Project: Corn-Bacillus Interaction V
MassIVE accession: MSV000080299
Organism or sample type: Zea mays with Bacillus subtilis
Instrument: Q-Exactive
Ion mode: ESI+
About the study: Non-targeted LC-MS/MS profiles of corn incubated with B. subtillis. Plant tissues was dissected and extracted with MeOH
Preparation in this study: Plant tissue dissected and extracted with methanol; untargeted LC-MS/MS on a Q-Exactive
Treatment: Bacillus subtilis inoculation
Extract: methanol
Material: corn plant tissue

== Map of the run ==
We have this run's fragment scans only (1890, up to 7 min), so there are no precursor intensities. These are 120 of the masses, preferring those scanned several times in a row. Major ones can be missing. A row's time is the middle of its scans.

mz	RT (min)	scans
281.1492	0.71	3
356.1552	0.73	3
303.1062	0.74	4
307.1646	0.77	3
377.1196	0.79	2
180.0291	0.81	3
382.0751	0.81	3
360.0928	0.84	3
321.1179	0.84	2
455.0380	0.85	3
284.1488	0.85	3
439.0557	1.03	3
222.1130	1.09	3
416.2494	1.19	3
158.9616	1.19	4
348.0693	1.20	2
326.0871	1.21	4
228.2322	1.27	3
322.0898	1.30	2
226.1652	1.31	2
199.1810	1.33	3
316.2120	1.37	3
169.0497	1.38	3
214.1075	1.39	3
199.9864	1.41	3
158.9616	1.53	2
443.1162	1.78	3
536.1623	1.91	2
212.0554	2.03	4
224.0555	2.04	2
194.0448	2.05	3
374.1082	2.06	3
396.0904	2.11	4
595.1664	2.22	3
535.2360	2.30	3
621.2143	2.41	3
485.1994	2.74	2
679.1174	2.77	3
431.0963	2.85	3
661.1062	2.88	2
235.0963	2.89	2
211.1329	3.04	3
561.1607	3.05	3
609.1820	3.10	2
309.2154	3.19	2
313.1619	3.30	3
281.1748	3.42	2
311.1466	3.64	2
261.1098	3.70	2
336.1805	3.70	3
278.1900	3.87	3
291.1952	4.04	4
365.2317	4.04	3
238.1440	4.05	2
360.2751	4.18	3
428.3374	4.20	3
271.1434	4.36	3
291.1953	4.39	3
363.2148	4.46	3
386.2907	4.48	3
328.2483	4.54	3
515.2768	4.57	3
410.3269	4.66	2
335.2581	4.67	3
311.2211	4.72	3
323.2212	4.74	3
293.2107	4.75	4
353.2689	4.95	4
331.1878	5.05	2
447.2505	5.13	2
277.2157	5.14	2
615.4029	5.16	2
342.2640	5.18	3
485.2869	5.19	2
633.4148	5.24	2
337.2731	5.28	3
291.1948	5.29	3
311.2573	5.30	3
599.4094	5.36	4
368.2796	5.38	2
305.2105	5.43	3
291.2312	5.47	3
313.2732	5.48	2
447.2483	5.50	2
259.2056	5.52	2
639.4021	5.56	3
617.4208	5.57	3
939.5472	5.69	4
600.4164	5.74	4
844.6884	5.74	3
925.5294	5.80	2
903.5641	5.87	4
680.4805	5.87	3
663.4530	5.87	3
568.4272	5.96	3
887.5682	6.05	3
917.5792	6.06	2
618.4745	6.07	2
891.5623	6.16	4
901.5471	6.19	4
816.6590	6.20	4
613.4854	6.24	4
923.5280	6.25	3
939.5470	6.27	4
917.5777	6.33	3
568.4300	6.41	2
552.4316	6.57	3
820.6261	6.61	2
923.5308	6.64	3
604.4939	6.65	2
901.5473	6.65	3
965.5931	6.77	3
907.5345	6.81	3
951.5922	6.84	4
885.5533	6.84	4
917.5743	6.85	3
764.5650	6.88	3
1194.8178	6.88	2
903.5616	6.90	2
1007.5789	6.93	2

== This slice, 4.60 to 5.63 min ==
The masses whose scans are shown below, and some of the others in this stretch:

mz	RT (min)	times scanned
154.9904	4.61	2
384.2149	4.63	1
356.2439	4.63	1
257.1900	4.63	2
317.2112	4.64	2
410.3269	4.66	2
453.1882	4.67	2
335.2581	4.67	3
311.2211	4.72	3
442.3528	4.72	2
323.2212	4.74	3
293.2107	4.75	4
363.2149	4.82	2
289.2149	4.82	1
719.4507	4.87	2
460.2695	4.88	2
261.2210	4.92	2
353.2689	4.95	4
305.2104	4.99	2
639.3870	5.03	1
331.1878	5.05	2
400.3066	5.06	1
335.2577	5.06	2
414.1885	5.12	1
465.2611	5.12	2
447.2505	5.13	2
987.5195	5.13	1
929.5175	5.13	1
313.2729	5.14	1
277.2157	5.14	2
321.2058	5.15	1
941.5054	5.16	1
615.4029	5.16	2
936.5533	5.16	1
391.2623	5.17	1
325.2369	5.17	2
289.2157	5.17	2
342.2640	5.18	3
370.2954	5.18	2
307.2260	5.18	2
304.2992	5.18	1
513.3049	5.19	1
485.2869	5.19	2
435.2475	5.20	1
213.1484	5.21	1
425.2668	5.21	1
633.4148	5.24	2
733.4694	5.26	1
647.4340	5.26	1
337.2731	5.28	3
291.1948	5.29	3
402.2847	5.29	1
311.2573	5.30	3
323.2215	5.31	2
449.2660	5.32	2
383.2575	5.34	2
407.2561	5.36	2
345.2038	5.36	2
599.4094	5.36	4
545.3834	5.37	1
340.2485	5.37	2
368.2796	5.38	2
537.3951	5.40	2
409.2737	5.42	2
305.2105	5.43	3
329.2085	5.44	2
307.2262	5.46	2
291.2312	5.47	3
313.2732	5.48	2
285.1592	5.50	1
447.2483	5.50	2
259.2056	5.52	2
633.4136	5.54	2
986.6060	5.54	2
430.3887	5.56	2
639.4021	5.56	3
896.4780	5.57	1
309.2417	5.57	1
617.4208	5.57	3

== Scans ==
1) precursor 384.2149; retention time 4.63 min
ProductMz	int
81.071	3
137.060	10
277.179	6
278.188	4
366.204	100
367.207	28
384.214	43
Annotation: C21H31NNaO4+; most likely C21H31NO4 as [M+Na]+. No structure assigned.
Assigned peaks: 137.060 = C8H9O2+; 366.204 = C21H29NNaO3+ loss of H2O; 384.214 = C21H31NNaO4+ (precursor)

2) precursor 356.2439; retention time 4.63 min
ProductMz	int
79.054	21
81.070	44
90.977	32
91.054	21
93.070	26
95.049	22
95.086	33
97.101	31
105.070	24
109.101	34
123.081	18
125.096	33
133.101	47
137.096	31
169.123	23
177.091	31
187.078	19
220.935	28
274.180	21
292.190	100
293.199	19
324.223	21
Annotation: Ion formula C19H34NO5+; adduct and structure open.
Assigned peaks: 79.054 = C6H7+; 81.070 = C6H9+; 91.054 = C7H7+; 93.070 = C7H9+; 95.049 = C6H7O+; 95.086 = C7H11+; 97.101 = C7H13+; 105.070 = C8H9+; 109.101 = C8H13+; 123.081 = C8H11O+; 125.096 = C8H13O+; 133.101 = C10H13+; 137.096 = C9H13O+; 169.123 = C10H17O2+; 177.091 = C11H13O2+; 274.180 = C17H24NO2+; 292.190 = C17H26NO3+; 293.199 = C17H27NO3+•

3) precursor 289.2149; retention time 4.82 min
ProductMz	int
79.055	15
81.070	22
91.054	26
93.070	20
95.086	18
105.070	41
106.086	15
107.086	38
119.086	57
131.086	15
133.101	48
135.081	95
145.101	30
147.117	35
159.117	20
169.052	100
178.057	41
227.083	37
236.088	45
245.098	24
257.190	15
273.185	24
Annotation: Fragments with one fitting formula: 159.117 C12H15+, 147.117 C11H15+, 145.101 C11H13+, 133.101 C10H13+, 131.086 C10H11+, 119.086 C9H11+, 107.086 C8H11+, 105.070 C8H9+, 95.086 C7H11+, 93.070 C7H9+, 91.054 C7H7+, 81.070 C6H9+, 79.055 C6H7+.

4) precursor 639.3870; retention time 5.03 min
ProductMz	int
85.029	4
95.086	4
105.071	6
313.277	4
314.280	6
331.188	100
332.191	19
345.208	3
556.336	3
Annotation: Ion formula probably C36H56NaO8+.
Assigned peaks: 105.071 = C8H9+; 331.188 = C18H28NaO4+

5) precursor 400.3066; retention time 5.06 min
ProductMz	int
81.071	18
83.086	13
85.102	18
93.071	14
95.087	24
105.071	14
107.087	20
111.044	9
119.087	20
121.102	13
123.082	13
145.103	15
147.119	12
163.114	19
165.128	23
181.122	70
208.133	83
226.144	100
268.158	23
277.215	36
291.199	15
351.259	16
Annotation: Ion formula probably C22H42NO5+.
Assigned peaks: 81.071 = C6H9+; 83.086 = C6H11+; 85.102 = C6H13+; 93.071 = C7H9+; 95.087 = C7H11+; 105.071 = C8H9+; 107.087 = C8H11+; 111.044 = C6H7O2+; 165.128 = C11H17O+; 181.122 = C11H17O2+; 208.133 = C12H18NO2+; 226.144 = C12H20NO3+

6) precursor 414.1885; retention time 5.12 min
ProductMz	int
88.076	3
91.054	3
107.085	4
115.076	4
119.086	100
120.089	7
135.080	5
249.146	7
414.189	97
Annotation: Ion formula probably C21H29NNaO6+.
Assigned peaks: 119.086 = C9H11+; 135.080 = C9H11O+; 249.146 = C13H22NaO3+; 414.189 = C21H29NNaO6+ (precursor)

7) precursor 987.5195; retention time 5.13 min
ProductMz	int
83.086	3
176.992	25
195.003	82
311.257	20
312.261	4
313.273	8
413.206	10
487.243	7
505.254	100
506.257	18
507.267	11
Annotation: Ion formula probably C44H86NaO18P2+.
Assigned peaks: 176.992 = C3H7NaO5P+; 195.003 = C3H9NaO6P+; 313.273 = C19H37O3+

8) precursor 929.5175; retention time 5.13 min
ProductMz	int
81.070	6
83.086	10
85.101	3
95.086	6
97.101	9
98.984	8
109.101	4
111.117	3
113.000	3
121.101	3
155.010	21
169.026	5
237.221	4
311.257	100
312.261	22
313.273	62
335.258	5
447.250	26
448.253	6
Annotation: Fragments with one fitting formula: 97.101 C7H13+, 95.086 C7H11+, 83.086 C6H11+, 81.070 C6H9+.

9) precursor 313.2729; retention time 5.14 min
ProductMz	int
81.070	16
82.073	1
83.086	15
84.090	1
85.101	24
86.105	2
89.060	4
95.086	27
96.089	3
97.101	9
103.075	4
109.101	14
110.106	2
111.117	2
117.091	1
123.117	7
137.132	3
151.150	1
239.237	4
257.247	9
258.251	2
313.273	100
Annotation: A weak lead: MG 16:0, C19H38O4, [M+H-H2O]+.
Assigned peaks: 81.070 = C6H9+; 83.086 = C6H11+; 85.101 = C6H13+; 95.086 = C7H11+; 97.101 = C7H13+; 103.075 = C5H11O2+; 109.101 = C8H13+; 111.117 = C8H15+; 117.091 = C6H13O2+; 123.117 = C9H15+; 137.132 = C10H17+; 239.237 = C16H31O+ loss of C3H6O2; 257.247 = C16H33O2+ loss of C3H4O; 313.273 = C19H37O3+ (precursor)

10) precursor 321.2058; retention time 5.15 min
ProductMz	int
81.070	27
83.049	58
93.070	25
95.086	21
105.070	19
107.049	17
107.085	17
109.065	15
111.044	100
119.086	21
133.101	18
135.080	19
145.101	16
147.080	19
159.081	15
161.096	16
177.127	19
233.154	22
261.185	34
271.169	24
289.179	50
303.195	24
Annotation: A weak lead: FA 18:5;O2 methyl ester, C19H28O4, [M+H]+.
Assigned peaks: 81.070 = C6H9+; 83.049 = C5H7O+; 93.070 = C7H9+; 95.086 = C7H11+; 105.070 = C8H9+; 107.049 = C7H7O+; 107.085 = C8H11+; 109.065 = C7H9O+; 111.044 = C6H7O2+; 119.086 = C9H11+; 133.101 = C10H13+; 135.080 = C9H11O+; 145.101 = C11H13+; 147.080 = C10H11O+; 159.081 = C11H11O+; 161.096 = C11H13O+; 177.127 = C12H17O+; 233.154 = C15H21O2+ loss of C4H8O2; 261.185 = C17H25O2+ loss of C2H4O2; 271.169 = C18H23O2+; 289.179 = C18H25O3+ loss of CH4O; 303.195 = C19H27O3+ loss of H2O

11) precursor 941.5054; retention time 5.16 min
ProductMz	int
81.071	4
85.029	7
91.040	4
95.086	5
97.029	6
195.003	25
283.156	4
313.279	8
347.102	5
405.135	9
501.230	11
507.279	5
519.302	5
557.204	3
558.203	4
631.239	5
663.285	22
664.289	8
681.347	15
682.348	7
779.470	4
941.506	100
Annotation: Fragments with one fitting formula: 97.029 C5H5O2+, 95.086 C7H11+, 91.040 C3H7O3+, 85.029 C4H5O2+, 81.071 C6H9+.

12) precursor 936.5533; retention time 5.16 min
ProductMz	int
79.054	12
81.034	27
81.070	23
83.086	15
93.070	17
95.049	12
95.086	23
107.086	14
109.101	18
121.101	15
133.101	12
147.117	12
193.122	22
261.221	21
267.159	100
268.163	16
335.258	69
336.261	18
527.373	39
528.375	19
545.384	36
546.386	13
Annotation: Fragments with one fitting formula: 147.117 C11H15+, 133.101 C10H13+, 121.101 C9H13+, 109.101 C8H13+, 107.086 C8H11+, 95.086 C7H11+, 93.070 C7H9+, 83.086 C6H11+, 81.070 C6H9+, 79.054 C6H7+.

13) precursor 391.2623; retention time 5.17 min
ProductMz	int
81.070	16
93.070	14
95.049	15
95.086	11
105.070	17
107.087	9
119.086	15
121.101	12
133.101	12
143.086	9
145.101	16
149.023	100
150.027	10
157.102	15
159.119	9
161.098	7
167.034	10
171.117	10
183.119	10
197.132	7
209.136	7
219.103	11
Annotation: Fragments with one fitting formula: 171.117 C13H15+, 157.102 C12H13+, 145.101 C11H13+, 143.086 C11H11+, 133.101 C10H13+, 121.101 C9H13+, 119.086 C9H11+, 105.070 C8H9+, 95.086 C7H11+, 93.070 C7H9+, 81.070 C6H9+. Tentative formulas, best first: C19H39N2O4S+ 0.38.

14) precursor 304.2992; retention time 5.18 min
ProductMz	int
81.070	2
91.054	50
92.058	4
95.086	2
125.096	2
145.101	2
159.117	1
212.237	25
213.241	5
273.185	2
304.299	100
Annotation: Likely Benzododecinium, CCCCCCCCCCCC[N+](C)(C)Cc1ccccc1 or a close isomer (C21H38N, [M]+). Class: Benzene and substituted derivatives.
Assigned peaks: 81.070 = C6H9+; 91.054 = C7H7+; 145.101 = C11H13+; 212.237 = C14H30N+ loss of C7H8; 304.299 = C21H38N+ (precursor)

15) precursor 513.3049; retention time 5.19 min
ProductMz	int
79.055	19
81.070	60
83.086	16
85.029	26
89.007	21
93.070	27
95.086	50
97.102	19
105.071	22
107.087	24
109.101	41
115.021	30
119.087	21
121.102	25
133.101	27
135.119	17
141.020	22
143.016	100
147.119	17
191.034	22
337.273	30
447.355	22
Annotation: Precursor loses C6H8O6 to 337.273. Fragments with one fitting formula: 133.101 C10H13+, 109.101 C8H13+, 95.086 C7H11+, 93.070 C7H9+, 85.029 C4H5O2+, 83.086 C6H11+, 81.070 C6H9+, 79.055 C6H7+.

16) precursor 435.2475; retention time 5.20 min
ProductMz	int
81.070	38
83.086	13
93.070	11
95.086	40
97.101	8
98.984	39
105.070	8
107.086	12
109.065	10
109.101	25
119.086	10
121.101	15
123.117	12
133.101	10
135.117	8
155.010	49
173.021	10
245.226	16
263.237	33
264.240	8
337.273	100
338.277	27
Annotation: A weak lead: LPA 18:2, C21H39O7P, [M+H]+.
Assigned peaks: 81.070 = C6H9+; 83.086 = C6H11+; 93.070 = C7H9+; 95.086 = C7H11+; 97.101 = C7H13+; 98.984 = H4O4P+; 105.070 = C8H9+; 107.086 = C8H11+; 109.065 = C7H9O+; 109.101 = C8H13+; 119.086 = C9H11+; 121.101 = C9H13+; 123.117 = C9H15+; 133.101 = C10H13+; 135.117 = C10H15+; 155.010 = C3H8O5P+; 173.021 = C3H10O6P+; 245.226 = C18H29+; 263.237 = C18H31O+; 337.273 = C21H37O3+ loss of H3PO4

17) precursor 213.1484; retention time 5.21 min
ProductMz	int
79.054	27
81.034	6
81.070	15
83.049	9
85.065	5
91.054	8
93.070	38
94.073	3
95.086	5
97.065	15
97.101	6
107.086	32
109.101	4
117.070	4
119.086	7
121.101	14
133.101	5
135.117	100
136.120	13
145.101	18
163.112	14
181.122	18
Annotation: C12H21O3+; most likely C12H20O3 as [M+H]+. No structure assigned.
Assigned peaks: 79.054 = C6H7+; 81.034 = C5H5O+; 81.070 = C6H9+; 83.049 = C5H7O+; 85.065 = C5H9O+; 91.054 = C7H7+; 93.070 = C7H9+; 95.086 = C7H11+; 97.065 = C6H9O+; 97.101 = C7H13+; 107.086 = C8H11+; 117.070 = C9H9+; 119.086 = C9H11+; 121.101 = C9H13+ loss of C3H8O3; 133.101 = C10H13+; 135.117 = C10H15+ loss of C2H6O3; 145.101 = C11H13+; 163.112 = C11H15O+; 181.122 = C11H17O2+ loss of CH4O

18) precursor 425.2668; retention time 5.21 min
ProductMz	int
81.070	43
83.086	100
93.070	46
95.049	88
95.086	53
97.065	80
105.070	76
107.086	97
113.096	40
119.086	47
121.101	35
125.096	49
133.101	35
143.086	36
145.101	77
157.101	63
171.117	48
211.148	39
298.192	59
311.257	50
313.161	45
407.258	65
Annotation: Ion formula C27H37O4+; adduct and structure open.
Assigned peaks: 81.070 = C6H9+; 83.086 = C6H11+; 93.070 = C7H9+; 95.049 = C6H7O+; 95.086 = C7H11+; 97.065 = C6H9O+; 105.070 = C8H9+; 107.086 = C8H11+; 113.096 = C7H13O+; 119.086 = C9H11+; 121.101 = C9H13+; 125.096 = C8H13O+; 133.101 = C10H13+; 143.086 = C11H11+; 145.101 = C11H13+; 157.101 = C12H13+; 171.117 = C13H15+; 211.148 = C16H19+; 298.192 = C20H26O2+•; 407.258 = C27H35O3+ loss of H2O

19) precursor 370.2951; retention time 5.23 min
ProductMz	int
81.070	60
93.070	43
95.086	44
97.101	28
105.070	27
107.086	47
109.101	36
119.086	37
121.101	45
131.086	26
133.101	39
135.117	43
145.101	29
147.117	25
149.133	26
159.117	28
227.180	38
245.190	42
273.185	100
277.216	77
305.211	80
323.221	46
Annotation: Ion formula C21H40NO4+; adduct and structure open.
Assigned peaks: 81.070 = C6H9+; 93.070 = C7H9+; 95.086 = C7H11+; 97.101 = C7H13+; 105.070 = C8H9+; 107.086 = C8H11+; 109.101 = C8H13+; 119.086 = C9H11+; 121.101 = C9H13+; 131.086 = C10H11+; 133.101 = C10H13+; 135.117 = C10H15+; 145.101 = C11H13+; 147.117 = C11H15+; 149.133 = C11H17+; 159.117 = C12H15+; 277.216 = C18H29O2+

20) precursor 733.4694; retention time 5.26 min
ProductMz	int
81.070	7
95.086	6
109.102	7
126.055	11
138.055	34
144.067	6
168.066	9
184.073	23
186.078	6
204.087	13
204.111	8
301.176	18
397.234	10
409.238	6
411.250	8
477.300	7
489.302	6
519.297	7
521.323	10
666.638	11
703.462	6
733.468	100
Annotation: Precursor loses CH2O to 703.462. Fragments with one fitting formula: 109.102 C8H13+, 95.086 C7H11+, 81.070 C6H9+.

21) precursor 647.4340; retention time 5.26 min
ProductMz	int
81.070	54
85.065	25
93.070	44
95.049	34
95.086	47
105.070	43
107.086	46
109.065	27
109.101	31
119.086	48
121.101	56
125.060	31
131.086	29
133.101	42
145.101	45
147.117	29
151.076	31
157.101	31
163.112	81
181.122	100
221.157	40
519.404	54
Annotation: Fragments with one fitting formula: 157.101 C12H13+, 147.117 C11H15+, 145.101 C11H13+, 133.101 C10H13+, 131.086 C10H11+, 121.101 C9H13+, 119.086 C9H11+, 109.101 C8H13+, 107.086 C8H11+, 105.070 C8H9+, 95.086 C7H11+, 93.070 C7H9+, 81.070 C6H9+. Tentative formulas, best first: C34H63O11+ 0.10.

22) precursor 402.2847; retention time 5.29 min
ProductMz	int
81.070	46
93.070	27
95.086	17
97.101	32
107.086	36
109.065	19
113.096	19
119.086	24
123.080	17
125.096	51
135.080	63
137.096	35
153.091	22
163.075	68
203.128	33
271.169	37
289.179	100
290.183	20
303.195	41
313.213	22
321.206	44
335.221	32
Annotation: C21H40NO6+; most likely C21H36O6 as [M+NH4]+. No structure assigned.
Assigned peaks: 81.070 = C6H9+; 93.070 = C7H9+; 95.086 = C7H11+; 97.101 = C7H13+; 107.086 = C8H11+; 109.065 = C7H9O+; 113.096 = C7H13O+; 119.086 = C9H11+; 123.080 = C8H11O+; 125.096 = C8H13O+; 135.080 = C9H11O+; 137.096 = C9H13O+; 153.091 = C9H13O2+; 163.075 = C10H11O2+; 203.128 = C10H19O4+; 271.169 = C18H23O2+; 289.179 = C18H25O3+; 303.195 = C19H27O3+; 321.206 = C19H29O4+; 335.221 = C20H31O4+

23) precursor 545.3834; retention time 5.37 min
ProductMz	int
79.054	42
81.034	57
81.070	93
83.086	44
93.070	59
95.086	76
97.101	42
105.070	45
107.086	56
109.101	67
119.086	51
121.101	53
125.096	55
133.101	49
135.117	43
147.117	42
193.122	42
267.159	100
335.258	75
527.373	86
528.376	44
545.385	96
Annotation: Ion formula C33H53O6+; adduct and structure open.
Assigned peaks: 79.054 = C6H7+; 81.034 = C5H5O+; 81.070 = C6H9+; 83.086 = C6H11+; 93.070 = C7H9+; 95.086 = C7H11+; 97.101 = C7H13+; 105.070 = C8H9+; 107.086 = C8H11+; 109.101 = C8H13+; 119.086 = C9H11+; 121.101 = C9H13+; 125.096 = C8H13O+; 133.101 = C10H13+; 135.117 = C10H15+; 147.117 = C11H15+; 193.122 = C12H17O2+; 267.159 = C15H23O4+; 335.258 = C21H35O3+; 527.373 = C33H51O5+ loss of H2O; 545.385 = C33H53O6+ (precursor)

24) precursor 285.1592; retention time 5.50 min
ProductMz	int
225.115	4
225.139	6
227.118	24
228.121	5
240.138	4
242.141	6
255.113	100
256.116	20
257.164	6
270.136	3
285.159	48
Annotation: C17H21N2O2+; most likely C17H20N2O2 as [M+H]+. No structure assigned.
Assigned peaks: 225.139 = C15H17N2+ loss of C2H4O2; 227.118 = C14H15N2O+ loss of C3H6O; 240.138 = C16H18NO+ loss of CH3NO; 255.113 = C15H15N2O2+ loss of C2H6; 257.164 = C16H21N2O+ loss of CO; 285.159 = C17H21N2O2+ (precursor)

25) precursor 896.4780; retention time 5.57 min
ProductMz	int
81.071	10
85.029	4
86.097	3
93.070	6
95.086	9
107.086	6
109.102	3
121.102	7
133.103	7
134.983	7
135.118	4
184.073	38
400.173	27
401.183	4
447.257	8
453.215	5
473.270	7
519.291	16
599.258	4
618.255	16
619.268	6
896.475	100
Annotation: Fragments with one fitting formula: 121.102 C9H13+, 109.102 C8H13+, 107.086 C8H11+, 95.086 C7H11+, 93.070 C7H9+, 86.097 C5H12N+, 85.029 C4H5O2+, 81.071 C6H9+.

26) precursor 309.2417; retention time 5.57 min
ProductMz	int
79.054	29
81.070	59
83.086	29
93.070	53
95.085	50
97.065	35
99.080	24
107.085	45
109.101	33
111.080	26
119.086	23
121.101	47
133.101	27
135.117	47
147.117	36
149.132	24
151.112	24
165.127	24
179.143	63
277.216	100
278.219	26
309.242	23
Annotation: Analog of FA 18:3;O; mass difference +14.0157, +CH2. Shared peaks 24, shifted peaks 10. Likely C19H32O3, observed as [M+H]+. Probably one more CH2 (methylated form or homolog); the site is not known. The scaffold is a hypothesis.
Assigned peaks: 79.054 = C6H7+; 81.070 = C6H9+; 83.086 = C6H11+; 93.070 = C7H9+; 95.085 = C7H11+; 97.065 = C6H9O+; 99.080 = C6H11O+; 107.085 = C8H11+; 109.101 = C8H13+; 111.080 = C7H11O+; 119.086 = C9H11+; 121.101 = C9H13+; 133.101 = C10H13+; 135.117 = C10H15+; 147.117 = C11H15+; 149.132 = C11H17+; 151.112 = C10H15O+; 165.127 = C11H17O+; 179.143 = C12H19O+; 277.216 = C18H29O2+ loss of CH4O; 309.242 = C19H33O3+ (precursor)

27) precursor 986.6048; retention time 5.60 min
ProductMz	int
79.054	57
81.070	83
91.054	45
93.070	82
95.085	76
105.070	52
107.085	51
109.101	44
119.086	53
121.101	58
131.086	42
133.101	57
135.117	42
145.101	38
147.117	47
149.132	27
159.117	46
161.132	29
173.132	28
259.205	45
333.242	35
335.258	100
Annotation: Fragments with one fitting formula: 173.132 C13H17+, 161.132 C12H17+, 159.117 C12H15+, 149.132 C11H17+, 147.117 C11H15+, 145.101 C11H13+, 135.117 C10H15+, 133.101 C10H13+, 131.086 C10H11+, 121.101 C9H13+, 119.086 C9H11+, 109.101 C8H13+, 107.085 C8H11+, 105.070 C8H9+, 95.085 C7H11+, 93.070 C7H9+, 91.054 C7H7+, 81.070 C6H9+, 79.054 C6H7+.

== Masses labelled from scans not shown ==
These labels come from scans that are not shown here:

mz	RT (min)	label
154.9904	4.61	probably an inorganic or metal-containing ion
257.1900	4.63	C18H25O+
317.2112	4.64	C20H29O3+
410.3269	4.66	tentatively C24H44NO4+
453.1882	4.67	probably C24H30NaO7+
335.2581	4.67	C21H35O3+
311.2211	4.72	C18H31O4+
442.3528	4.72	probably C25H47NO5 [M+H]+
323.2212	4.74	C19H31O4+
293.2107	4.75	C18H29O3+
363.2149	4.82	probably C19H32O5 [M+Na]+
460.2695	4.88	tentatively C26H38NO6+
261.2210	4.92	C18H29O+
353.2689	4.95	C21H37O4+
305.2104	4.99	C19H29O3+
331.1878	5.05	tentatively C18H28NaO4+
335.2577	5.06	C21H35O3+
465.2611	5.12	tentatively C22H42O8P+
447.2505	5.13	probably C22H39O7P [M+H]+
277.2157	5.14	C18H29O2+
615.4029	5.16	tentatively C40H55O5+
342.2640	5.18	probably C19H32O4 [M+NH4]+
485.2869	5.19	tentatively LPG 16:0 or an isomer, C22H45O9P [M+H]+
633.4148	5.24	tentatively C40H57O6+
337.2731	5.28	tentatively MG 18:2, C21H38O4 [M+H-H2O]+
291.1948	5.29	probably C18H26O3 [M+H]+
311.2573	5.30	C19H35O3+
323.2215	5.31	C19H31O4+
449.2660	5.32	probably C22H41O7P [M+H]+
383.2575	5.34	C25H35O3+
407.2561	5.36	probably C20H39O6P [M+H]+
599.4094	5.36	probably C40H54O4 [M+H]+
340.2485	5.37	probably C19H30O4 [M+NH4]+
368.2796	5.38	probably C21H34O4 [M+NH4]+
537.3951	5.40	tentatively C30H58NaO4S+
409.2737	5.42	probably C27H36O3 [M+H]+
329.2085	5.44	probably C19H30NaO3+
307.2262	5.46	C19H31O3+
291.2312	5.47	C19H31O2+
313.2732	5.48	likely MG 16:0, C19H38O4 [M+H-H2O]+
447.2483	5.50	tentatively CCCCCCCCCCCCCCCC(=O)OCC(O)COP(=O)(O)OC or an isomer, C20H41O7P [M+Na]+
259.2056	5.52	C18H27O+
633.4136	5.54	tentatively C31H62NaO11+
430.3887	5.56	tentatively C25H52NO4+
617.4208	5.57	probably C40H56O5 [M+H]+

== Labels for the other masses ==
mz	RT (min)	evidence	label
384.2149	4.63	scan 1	probably C21H31NO4 [M+Na]+
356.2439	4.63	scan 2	C19H34NO5+
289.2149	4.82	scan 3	unknown
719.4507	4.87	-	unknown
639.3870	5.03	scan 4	tentatively C36H56NaO8+
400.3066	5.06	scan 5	tentatively C22H42NO5+
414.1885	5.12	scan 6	tentatively C21H29NNaO6+
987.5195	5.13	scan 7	tentatively C44H86NaO18P2+
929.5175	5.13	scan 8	unknown
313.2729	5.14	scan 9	tentatively MG 16:0, C19H38O4 [M+H-H2O]+
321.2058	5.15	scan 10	tentatively FA 18:5;O2 methyl ester, C19H28O4 [M+H]+
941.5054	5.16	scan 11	unknown
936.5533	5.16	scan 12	unknown
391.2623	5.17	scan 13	unknown
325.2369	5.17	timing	probably [M+H]+ of the molecule that gives 342.2640 (C19H32O4)
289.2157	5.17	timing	probably [M+H-2H2O]+ of the molecule that gives 342.2640 (C19H32O4)
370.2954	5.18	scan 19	C21H40NO4+
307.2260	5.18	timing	probably [M+H-H2O]+ of the molecule that gives 342.2640 (C19H32O4)
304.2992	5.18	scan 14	likely Benzododecinium or an isomer, C21H38N [M]+, usually a lab contaminant
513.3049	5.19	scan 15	unknown
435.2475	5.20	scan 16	tentatively LPA 18:2, C21H39O7P [M+H]+
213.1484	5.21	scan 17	probably C12H20O3 [M+H]+
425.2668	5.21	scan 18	C27H37O4+
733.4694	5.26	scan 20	unknown
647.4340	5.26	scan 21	unknown
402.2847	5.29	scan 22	probably C21H36O6 [M+NH4]+
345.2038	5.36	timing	probably [M+Na]+ of the molecule that gives 340.2485 (C19H30O4)
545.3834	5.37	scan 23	C33H53O6+
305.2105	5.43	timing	probably [M+H-H2O]+ of the molecule that gives 340.2485 (C19H30O4)
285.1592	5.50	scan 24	probably C17H20N2O2 [M+H]+
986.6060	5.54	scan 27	unknown
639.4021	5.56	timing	probably [M+Na]+ of the molecule that gives 617.4208 (C40H56O5)
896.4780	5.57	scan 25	unknown
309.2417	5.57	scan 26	probably C19H32O3 [M+H]+

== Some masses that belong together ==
- At 5.18 min, 4 masses probably come from one molecule, C19H32O4: 342.2640 [M+NH4]+, 325.2369 [M+H]+, 307.2260 [M+H-H2O]+ and 289.2157 [M+H-2H2O]+.
- At 5.37 min, 3 masses probably come from one molecule, C19H30O4: 340.2485 [M+NH4]+, 345.2038 [M+Na]+ and 305.2105 [M+H-H2O]+.
- At 5.57 min, 2 masses probably come from one molecule, C40H56O5: 617.4208 [M+H]+ and 639.4021 [M+Na]+.